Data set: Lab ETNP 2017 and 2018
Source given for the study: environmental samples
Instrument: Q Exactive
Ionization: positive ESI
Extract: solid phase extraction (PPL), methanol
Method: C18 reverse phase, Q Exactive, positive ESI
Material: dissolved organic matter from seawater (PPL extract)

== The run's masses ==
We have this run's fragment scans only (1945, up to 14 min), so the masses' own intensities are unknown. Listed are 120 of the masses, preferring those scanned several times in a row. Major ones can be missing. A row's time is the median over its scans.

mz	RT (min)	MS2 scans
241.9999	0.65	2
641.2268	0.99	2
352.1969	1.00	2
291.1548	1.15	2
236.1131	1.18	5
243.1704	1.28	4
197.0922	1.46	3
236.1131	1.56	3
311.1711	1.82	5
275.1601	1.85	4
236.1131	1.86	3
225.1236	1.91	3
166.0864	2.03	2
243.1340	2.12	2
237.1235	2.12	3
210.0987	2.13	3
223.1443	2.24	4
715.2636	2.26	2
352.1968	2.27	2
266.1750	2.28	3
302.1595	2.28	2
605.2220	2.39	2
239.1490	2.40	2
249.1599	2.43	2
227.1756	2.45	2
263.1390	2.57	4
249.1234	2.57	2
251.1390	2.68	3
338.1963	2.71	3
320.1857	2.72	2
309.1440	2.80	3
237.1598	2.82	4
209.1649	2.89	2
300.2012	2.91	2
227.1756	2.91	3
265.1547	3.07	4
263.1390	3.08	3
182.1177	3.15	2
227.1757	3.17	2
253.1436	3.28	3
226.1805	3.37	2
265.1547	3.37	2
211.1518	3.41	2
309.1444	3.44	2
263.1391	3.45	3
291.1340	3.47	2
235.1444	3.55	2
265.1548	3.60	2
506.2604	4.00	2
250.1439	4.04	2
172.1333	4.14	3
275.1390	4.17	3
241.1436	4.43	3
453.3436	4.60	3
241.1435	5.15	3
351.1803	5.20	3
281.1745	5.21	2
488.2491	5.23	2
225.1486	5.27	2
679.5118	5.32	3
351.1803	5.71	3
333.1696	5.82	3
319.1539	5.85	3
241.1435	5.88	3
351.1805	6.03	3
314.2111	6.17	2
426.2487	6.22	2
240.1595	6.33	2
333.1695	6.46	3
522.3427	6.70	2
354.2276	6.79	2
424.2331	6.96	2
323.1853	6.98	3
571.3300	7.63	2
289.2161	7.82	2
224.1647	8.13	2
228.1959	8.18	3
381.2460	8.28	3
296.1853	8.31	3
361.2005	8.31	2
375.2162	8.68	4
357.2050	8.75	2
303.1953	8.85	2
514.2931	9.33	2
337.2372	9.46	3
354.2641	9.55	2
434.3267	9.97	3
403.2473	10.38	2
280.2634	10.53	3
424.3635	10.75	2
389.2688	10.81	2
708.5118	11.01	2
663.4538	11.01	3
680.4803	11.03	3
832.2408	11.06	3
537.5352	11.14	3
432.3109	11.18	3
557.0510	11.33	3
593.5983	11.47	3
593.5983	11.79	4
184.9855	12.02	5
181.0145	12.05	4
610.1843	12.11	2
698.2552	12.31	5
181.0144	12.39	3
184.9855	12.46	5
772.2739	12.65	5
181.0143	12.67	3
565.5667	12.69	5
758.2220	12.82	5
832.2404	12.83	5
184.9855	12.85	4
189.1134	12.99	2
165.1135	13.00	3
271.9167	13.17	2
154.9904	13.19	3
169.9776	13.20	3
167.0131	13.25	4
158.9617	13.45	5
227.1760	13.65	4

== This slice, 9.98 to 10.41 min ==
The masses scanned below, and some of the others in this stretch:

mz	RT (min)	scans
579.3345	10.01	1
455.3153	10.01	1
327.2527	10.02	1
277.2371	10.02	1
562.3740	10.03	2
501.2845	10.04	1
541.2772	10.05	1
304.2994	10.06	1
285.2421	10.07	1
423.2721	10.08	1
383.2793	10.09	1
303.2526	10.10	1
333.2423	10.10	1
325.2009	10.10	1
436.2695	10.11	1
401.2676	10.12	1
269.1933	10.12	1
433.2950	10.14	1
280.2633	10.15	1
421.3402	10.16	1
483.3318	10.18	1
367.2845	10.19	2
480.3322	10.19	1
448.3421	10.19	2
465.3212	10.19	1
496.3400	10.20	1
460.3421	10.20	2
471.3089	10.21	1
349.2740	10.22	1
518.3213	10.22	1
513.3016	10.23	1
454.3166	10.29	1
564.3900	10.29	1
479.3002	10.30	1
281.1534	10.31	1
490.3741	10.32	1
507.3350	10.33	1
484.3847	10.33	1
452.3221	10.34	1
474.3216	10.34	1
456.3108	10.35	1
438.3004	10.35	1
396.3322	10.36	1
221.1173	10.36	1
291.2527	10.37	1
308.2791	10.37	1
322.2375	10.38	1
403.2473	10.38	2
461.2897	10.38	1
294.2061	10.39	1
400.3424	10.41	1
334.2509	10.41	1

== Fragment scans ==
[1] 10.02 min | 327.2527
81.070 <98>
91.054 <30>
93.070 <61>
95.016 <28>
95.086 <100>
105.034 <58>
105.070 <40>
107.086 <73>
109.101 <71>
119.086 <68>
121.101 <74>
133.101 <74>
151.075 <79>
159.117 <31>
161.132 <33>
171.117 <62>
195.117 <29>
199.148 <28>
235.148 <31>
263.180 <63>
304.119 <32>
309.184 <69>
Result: C19H35O4+; most likely C19H34O4 as [M+H]+. No structure assigned. (p = 0.83).
Peaks:
171.117 C13H15+
161.132 C12H17+
151.075 C9H11O2+
119.086 C9H11+
109.101 C8H13+
107.086 C8H11+
105.070 C8H9+
105.034 C7H5O+
95.086 C7H11+
93.070 C7H9+
91.054 C7H7+
81.070 C6H9+

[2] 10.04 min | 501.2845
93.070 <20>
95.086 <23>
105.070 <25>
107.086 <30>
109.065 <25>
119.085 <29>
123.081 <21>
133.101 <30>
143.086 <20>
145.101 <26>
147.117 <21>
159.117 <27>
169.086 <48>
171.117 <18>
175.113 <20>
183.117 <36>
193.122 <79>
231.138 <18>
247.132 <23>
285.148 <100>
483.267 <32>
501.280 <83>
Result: Tentative formulas, best first: C29H41O7+ 0.82. If C29H41O7+: assigned ions: 285.148 C18H21O3+, 247.132 C15H19O3+, 231.138 C15H19O2+, 193.122 C12H17O2+, 183.117 C14H15+, 175.113 C12H15O+, 171.117 C13H15+, 169.086 C9H13O3+, 147.117 C11H15+, 143.086 C11H11+, 123.081 C8H11O+, 119.085 C9H11+, 109.065 C7H9O+, 107.086 C8H11+, 105.070 C8H9+, 95.086 C7H11+, 93.070 C7H9+.

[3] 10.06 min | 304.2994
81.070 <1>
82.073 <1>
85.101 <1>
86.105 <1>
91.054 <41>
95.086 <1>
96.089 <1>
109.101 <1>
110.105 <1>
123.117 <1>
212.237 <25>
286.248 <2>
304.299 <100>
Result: Benzododecinium, CCCCCCCCCCCC[N+](C)(C)Cc1ccccc1 or a close isomer (C21H38N, [M]+). (p = 0.97). Class: Benzene and substituted derivatives.
Peaks:
304.299 precursor
212.237 C14H30N+
91.054 C7H7+

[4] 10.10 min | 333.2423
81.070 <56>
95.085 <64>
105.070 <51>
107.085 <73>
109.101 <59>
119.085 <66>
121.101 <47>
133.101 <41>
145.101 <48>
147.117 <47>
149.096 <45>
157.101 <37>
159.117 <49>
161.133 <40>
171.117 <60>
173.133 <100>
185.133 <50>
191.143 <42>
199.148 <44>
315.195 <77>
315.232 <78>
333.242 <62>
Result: Ion formula C21H33O3+; adduct and structure open. (p = 1.00).
Peaks:
333.242 precursor
315.232 C21H31O2+
199.148 C15H19+
191.143 C13H19O+
185.133 C14H17+
173.133 C13H17+
171.117 C13H15+
161.133 C12H17+
157.101 C12H13+
149.096 C10H13O+
147.117 C11H15+
119.085 C9H11+
109.101 C8H13+
107.085 C8H11+
105.070 C8H9+
95.085 C7H11+
81.070 C6H9+

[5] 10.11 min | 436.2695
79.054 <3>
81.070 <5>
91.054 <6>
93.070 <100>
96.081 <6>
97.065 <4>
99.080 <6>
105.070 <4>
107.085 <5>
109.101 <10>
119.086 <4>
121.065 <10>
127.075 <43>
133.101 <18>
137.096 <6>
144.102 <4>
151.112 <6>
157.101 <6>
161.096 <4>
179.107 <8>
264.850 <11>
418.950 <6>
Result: Best ion formula, uncertain: C24H38NO6+. (p = 0.87).
Peaks:
179.107 C11H15O2+
161.096 C11H13O+
157.101 C12H13+
151.112 C10H15O+
137.096 C9H13O+
127.075 C7H11O2+
121.065 C8H9O+
119.086 C9H11+
109.101 C8H13+
107.085 C8H11+
99.080 C6H11O+
97.065 C6H9O+
93.070 C7H9+
91.054 C7H7+
81.070 C6H9+

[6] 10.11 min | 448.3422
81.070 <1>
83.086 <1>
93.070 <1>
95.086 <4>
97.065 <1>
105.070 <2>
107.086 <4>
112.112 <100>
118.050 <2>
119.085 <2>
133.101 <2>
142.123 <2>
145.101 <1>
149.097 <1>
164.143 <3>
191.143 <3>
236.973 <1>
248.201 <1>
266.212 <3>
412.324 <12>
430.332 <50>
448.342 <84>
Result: Ion formula C27H46NO4+; adduct and structure open. (p = 1.00). Class: Steroids and steroid derivatives.
Peaks:
448.342 precursor
430.332 C27H44NO3+
112.112 C7H14N+
107.086 C8H11+

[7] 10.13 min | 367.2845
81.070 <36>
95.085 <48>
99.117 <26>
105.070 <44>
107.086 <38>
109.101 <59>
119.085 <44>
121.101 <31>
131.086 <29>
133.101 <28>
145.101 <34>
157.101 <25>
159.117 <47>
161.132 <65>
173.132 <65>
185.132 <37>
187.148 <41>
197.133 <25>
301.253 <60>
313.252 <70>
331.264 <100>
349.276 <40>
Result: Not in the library, but it fragments like Prostaglandin D1 Alcohol (CCCCCC(O)C=CC1C(=O)CC(O)C1CCCCCCCO) offset by +26.0157 = +C2H2. Formula C22H38O4, [M+H]+. The link is tentative.
Peaks:
331.264 C22H35O2+
313.252 C22H33O+
197.133 C15H17+
187.148 C14H19+
185.132 C14H17+
173.132 C13H17+
161.132 C12H17+
157.101 C12H13+
131.086 C10H11+
119.085 C9H11+
109.101 C8H13+
107.086 C8H11+
105.070 C8H9+
95.085 C7H11+
81.070 C6H9+

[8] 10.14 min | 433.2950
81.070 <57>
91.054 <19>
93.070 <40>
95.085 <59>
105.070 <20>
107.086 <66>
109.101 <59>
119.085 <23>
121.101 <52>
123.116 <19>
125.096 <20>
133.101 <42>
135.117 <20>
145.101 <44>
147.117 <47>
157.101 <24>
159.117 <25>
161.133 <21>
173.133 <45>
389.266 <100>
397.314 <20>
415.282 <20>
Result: Ion formula C26H41O5+; adduct and structure open. (p = 1.00).
Peaks:
173.133 C13H17+
161.133 C12H17+
157.101 C12H13+
147.117 C11H15+
135.117 C10H15+
125.096 C8H13O+
123.116 C9H15+
119.085 C9H11+
109.101 C8H13+
107.086 C8H11+
105.070 C8H9+
95.085 C7H11+
93.070 C7H9+
91.054 C7H7+
81.070 C6H9+

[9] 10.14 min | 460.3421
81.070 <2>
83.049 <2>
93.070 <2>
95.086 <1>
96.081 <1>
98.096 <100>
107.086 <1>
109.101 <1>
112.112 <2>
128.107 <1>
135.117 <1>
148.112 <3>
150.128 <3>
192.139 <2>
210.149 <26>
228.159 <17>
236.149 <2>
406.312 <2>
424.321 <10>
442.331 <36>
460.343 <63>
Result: Ion formula C28H46NO4+; adduct and structure open. (p = 1.00).
Peaks:
460.343 precursor
442.331 C28H44NO3+
424.321 C28H42NO2+
228.159 C12H22NO3+
210.149 C12H20NO2+
98.096 C6H12N+

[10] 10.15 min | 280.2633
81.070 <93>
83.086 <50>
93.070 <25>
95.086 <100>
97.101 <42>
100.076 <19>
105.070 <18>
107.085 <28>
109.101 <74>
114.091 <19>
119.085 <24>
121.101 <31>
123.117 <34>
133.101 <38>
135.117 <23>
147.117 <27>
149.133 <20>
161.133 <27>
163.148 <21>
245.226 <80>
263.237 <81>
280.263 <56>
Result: Ion formula C18H34NO+; adduct and structure open. (p = 0.99). Class: Fatty Acyls.
Peaks:
280.263 precursor
263.237 C18H31O+
245.226 C18H29+
163.148 C12H19+
149.133 C11H17+
147.117 C11H15+
135.117 C10H15+
123.117 C9H15+
119.085 C9H11+
114.091 C6H12NO+
109.101 C8H13+
107.085 C8H11+
105.070 C8H9+
100.076 C5H10NO+
97.101 C7H13+
95.086 C7H11+
93.070 C7H9+
83.086 C6H11+
81.070 C6H9+

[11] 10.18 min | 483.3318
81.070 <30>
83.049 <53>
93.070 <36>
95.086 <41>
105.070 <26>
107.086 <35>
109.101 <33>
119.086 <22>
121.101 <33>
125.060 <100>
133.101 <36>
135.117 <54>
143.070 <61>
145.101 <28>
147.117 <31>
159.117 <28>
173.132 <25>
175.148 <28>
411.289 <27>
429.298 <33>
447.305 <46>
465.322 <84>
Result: Ion formula C27H47O7+; adduct and structure open. (p = 0.99).
Peaks:
465.322 C27H45O6+
411.289 C27H39O3+
175.148 C13H19+
173.132 C13H17+
147.117 C11H15+
143.070 C7H11O3+
135.117 C10H15+
125.060 C7H9O2+
119.086 C9H11+
109.101 C8H13+
107.086 C8H11+
105.070 C8H9+
95.086 C7H11+
93.070 C7H9+
83.049 C5H7O+
81.070 C6H9+

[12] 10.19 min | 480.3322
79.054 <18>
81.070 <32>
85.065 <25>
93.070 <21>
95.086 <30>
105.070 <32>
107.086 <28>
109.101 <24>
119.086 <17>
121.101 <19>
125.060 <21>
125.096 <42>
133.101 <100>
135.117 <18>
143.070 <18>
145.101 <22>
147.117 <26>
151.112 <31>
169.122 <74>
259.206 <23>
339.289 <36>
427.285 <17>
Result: Ion formula C27H46NO6+; adduct and structure open. (p = 1.00).
Peaks:
427.285 C27H39O4+
339.289 C21H39O3+
259.206 C18H27O+
169.122 C10H17O2+
151.112 C10H15O+
147.117 C11H15+
143.070 C7H11O3+
135.117 C10H15+
125.096 C8H13O+
125.060 C7H9O2+
119.086 C9H11+
109.101 C8H13+
107.086 C8H11+
105.070 C8H9+
95.086 C7H11+
93.070 C7H9+
85.065 C5H9O+
81.070 C6H9+
79.054 C6H7+

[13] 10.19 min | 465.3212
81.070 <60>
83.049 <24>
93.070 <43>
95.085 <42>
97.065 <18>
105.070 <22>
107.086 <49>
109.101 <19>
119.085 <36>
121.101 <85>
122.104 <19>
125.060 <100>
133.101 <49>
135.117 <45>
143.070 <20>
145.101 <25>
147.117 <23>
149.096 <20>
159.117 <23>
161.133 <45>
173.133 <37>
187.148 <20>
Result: Ion formula C27H45O6+; adduct and structure open. (p = 1.00).
Peaks:
187.148 C14H19+
173.133 C13H17+
161.133 C12H17+
149.096 C10H13O+
147.117 C11H15+
143.070 C7H11O3+
135.117 C10H15+
125.060 C7H9O2+
119.085 C9H11+
109.101 C8H13+
107.086 C8H11+
105.070 C8H9+
97.065 C6H9O+
95.085 C7H11+
93.070 C7H9+
83.049 C5H7O+
81.070 C6H9+

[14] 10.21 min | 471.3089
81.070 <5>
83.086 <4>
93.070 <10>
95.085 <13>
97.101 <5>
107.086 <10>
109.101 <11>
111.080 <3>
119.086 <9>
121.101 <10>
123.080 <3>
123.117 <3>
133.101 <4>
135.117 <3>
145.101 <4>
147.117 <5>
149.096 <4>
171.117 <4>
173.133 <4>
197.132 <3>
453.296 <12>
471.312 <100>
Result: Fragments with one fitting formula: 173.133 C13H17+, 171.117 C13H15+, 149.096 C10H13O+, 147.117 C11H15+, 135.117 C10H15+, 123.117 C9H15+, 123.080 C8H11O+, 119.086 C9H11+, 109.101 C8H13+, 107.086 C8H11+, 97.101 C7H13+, 95.085 C7H11+, 93.070 C7H9+, 83.086 C6H11+, 81.070 C6H9+.

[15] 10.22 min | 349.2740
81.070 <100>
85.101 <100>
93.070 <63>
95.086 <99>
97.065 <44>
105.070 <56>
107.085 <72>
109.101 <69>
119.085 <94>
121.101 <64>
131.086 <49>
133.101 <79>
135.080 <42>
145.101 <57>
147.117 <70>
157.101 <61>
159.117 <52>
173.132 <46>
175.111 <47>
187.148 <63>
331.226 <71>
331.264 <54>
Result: Appears at about the same time as scan 7, and the two masses fit one molecule, C22H38O4, as [M+H]+ there and [M+H-H2O]+ here. So this ion is probably C22H37O3+.
Peaks:
331.264 C22H35O2+
187.148 C14H19+
175.111 C12H15O+
173.132 C13H17+
157.101 C12H13+
147.117 C11H15+
135.080 C9H11O+
131.086 C10H11+
119.085 C9H11+
109.101 C8H13+
107.085 C8H11+
105.070 C8H9+
97.065 C6H9O+
95.086 C7H11+
93.070 C7H9+
85.101 C6H13+
81.070 C6H9+

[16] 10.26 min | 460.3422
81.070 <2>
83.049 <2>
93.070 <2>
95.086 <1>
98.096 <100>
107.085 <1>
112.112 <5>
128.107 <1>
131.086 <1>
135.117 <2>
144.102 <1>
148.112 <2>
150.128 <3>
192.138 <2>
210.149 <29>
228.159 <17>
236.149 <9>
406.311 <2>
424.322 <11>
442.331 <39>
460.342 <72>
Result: Ion formula C28H46NO4+; adduct and structure open. (p = 1.00).
Peaks:
460.342 precursor
442.331 C28H44NO3+
424.322 C28H42NO2+
228.159 C12H22NO3+
210.149 C12H20NO2+
112.112 C7H14N+
98.096 C6H12N+

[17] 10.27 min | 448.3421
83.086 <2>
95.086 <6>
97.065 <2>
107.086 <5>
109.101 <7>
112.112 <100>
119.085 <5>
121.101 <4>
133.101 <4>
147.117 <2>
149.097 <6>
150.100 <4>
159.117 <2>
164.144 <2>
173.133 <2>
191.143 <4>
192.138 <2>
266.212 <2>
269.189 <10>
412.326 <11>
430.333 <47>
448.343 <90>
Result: Ion formula C27H46NO4+; adduct and structure open. (p = 1.00). Class: Steroids and steroid derivatives.
Peaks:
448.343 precursor
430.333 C27H44NO3+
149.097 C10H13O+
119.085 C9H11+
112.112 C7H14N+
109.101 C8H13+
107.086 C8H11+
95.086 C7H11+

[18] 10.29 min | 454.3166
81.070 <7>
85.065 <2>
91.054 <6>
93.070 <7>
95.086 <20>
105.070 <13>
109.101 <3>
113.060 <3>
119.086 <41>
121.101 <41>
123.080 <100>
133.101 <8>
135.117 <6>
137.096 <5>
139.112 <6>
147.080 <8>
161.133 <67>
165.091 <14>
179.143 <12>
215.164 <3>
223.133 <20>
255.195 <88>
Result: Best ion formula, uncertain: C25H44NO6+. (p = 0.89).
Peaks:
255.195 C15H27O3+
223.133 C13H19O3+
179.143 C12H19O+
165.091 C10H13O2+
161.133 C12H17+
147.080 C10H11O+
139.112 C9H15O+
137.096 C9H13O+
135.117 C10H15+
123.080 C8H11O+
119.086 C9H11+
105.070 C8H9+
95.086 C7H11+
93.070 C7H9+
91.054 C7H7+
81.070 C6H9+

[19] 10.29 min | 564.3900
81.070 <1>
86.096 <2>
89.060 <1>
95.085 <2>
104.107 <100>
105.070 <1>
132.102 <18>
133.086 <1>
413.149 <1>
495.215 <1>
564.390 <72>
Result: Tentative formulas, best first: C32H54NO7+ 0.88. If C32H54NO7+: fragment formulas: 132.102 C6H14NO2+, 104.107 C5H14NO+.

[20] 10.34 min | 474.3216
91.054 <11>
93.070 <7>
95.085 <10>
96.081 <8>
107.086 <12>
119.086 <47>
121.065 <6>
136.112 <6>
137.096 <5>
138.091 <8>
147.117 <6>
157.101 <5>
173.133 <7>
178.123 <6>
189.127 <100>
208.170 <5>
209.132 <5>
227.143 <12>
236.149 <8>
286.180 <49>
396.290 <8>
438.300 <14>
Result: Ion formula C28H44NO5+; adduct and structure open. (p = 0.95).
Peaks:
438.300 C28H40NO3+
396.290 C26H38NO2+
286.180 C18H24NO2+
236.149 C10H22NO5+
227.143 C16H19O+
209.132 C16H17+
208.170 C13H22NO+
189.127 C13H17O+
178.123 C11H16NO+
173.133 C13H17+
157.101 C12H13+
147.117 C11H15+
138.091 C8H12NO+
137.096 C9H13O+
136.112 C9H14N+
121.065 C8H9O+
119.086 C9H11+
107.086 C8H11+
96.081 C6H10N+
95.085 C7H11+
93.070 C7H9+
91.054 C7H7+

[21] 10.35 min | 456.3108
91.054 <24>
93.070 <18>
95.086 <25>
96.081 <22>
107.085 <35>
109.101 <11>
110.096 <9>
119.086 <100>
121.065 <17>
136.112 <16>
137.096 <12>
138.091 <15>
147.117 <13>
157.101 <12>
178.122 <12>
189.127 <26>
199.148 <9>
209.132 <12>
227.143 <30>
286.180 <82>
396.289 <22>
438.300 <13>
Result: Ion formula C28H42NO4+; adduct and structure open. (p = 0.99).
Peaks:
438.300 C28H40NO3+
396.289 C26H38NO2+
286.180 C18H24NO2+
227.143 C16H19O+
209.132 C16H17+
199.148 C15H19+
189.127 C13H17O+
178.122 C11H16NO+
157.101 C12H13+
147.117 C11H15+
138.091 C8H12NO+
137.096 C9H13O+
136.112 C9H14N+
121.065 C8H9O+
119.086 C9H11+
110.096 C7H12N+
109.101 C8H13+
107.085 C8H11+
96.081 C6H10N+
95.086 C7H11+
93.070 C7H9+
91.054 C7H7+

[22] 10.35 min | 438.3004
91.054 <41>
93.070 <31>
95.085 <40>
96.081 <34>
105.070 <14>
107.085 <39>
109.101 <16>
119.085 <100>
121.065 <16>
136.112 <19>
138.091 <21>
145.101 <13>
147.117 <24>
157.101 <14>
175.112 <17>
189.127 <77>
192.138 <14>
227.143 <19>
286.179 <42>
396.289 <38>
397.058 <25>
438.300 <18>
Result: Ion formula C28H40NO3+; adduct and structure open. (p = 0.98).
Peaks:
438.300 precursor
396.289 C26H38NO2+
286.179 C18H24NO2+
227.143 C16H19O+
192.138 C12H18NO+
189.127 C13H17O+
175.112 C12H15O+
157.101 C12H13+
147.117 C11H15+
138.091 C8H12NO+
136.112 C9H14N+
121.065 C8H9O+
119.085 C9H11+
109.101 C8H13+
107.085 C8H11+
105.070 C8H9+
96.081 C6H10N+
95.085 C7H11+
93.070 C7H9+
91.054 C7H7+

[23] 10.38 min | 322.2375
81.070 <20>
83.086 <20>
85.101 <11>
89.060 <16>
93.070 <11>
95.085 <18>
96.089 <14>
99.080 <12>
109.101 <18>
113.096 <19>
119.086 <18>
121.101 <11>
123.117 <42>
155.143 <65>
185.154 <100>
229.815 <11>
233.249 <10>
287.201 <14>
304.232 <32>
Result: Best ion formula, uncertain: C19H32NO3+. (p = 0.62).
Peaks:
287.201 C19H27O2+
185.154 C11H21O2+
155.143 C10H19O+
123.117 C9H15+
119.086 C9H11+
113.096 C7H13O+
109.101 C8H13+
99.080 C6H11O+
95.085 C7H11+
93.070 C7H9+
85.101 C6H13+
83.086 C6H11+
81.070 C6H9+

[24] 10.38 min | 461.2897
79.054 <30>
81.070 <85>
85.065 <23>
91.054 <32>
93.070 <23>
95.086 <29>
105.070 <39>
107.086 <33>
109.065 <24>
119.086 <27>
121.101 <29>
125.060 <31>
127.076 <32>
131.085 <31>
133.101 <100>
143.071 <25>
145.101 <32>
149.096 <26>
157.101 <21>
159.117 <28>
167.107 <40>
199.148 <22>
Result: Ion formula C27H41O6+; adduct and structure open. (p = 1.00).
Peaks:
199.148 C15H19+
167.107 C10H15O2+
157.101 C12H13+
149.096 C10H13O+
143.071 C7H11O3+
131.085 C10H11+
127.076 C7H11O2+
125.060 C7H9O2+
119.086 C9H11+
109.065 C7H9O+
107.086 C8H11+
105.070 C8H9+
95.086 C7H11+
93.070 C7H9+
91.054 C7H7+
85.065 C5H9O+
81.070 C6H9+
79.054 C6H7+

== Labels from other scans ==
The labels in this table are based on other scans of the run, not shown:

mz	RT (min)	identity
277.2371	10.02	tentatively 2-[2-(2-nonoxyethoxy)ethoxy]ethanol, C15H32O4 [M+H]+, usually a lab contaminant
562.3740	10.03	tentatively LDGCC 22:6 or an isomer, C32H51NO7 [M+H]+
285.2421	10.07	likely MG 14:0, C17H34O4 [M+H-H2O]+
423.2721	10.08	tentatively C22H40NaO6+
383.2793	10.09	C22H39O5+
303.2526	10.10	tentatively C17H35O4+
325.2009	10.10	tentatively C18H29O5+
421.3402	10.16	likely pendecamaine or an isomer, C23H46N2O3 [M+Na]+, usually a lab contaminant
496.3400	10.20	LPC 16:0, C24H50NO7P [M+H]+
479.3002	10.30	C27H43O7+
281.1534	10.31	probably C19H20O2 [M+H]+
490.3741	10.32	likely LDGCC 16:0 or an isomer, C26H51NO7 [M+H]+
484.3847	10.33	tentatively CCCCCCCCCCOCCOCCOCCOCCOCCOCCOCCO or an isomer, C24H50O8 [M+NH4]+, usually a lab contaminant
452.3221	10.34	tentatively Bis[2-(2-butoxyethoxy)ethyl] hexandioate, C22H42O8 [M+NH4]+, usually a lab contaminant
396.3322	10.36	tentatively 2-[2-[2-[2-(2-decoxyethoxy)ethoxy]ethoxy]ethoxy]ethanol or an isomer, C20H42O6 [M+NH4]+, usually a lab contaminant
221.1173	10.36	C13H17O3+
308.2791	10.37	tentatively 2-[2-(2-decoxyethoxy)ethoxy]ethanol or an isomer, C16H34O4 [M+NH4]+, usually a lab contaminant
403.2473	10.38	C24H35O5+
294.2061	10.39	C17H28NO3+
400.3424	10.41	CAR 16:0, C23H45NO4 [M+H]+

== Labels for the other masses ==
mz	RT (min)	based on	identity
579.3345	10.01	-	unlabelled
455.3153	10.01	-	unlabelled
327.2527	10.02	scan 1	probably C19H34O4 [M+H]+
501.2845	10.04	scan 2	unlabelled
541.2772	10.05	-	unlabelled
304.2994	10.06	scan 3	Benzododecinium or an isomer, C21H38N [M]+, usually a lab contaminant
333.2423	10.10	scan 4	C21H33O3+
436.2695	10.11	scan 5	tentatively C24H38NO6+
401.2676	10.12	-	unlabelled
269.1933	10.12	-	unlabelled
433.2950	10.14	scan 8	C26H41O5+
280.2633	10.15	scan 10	C18H34NO+
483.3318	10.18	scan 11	C27H47O7+
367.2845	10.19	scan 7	probably C22H38O4 [M+H]+
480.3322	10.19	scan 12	C27H46NO6+
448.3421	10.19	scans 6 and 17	C27H46NO4+
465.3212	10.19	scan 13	C27H45O6+
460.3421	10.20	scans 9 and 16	C28H46NO4+
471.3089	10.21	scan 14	unlabelled
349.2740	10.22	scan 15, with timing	probably [M+H-H2O]+ of the molecule that gives 367.2845 (C22H38O4)
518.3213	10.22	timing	probably [M+Na]+ of the molecule that gives 496.3400 (LPC 16:0)
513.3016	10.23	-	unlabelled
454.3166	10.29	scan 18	tentatively C25H44NO6+
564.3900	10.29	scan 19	unlabelled
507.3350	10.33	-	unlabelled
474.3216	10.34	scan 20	C28H44NO5+
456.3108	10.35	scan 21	C28H42NO4+
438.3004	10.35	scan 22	C28H40NO3+
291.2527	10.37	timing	probably [M+H]+ of the molecule that gives 308.2791 (tentatively 2-[2-(2-decoxyethoxy)ethoxy]ethanol or an isomer), usually a lab contaminant
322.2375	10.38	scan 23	tentatively C19H32NO3+
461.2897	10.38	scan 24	C27H41O6+
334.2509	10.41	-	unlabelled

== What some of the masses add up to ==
- At 10.19 min, 2 masses probably come from one molecule, C22H38O4: 367.2845 [M+H]+ and 349.2740 [M+H-H2O]+.
- At 10.20 min, 2 masses probably come from one molecule, LPC 16:0 (C24H50NO7P): 496.3400 [M+H]+ and 518.3213 [M+Na]+.
- At 10.37 min, 2 masses probably come from one molecule, tentatively 2-[2-(2-decoxyethoxy)ethoxy]ethanol or an isomer (C16H34O4), usually a lab contaminant: 308.2791 [M+NH4]+ and 291.2527 [M+H]+.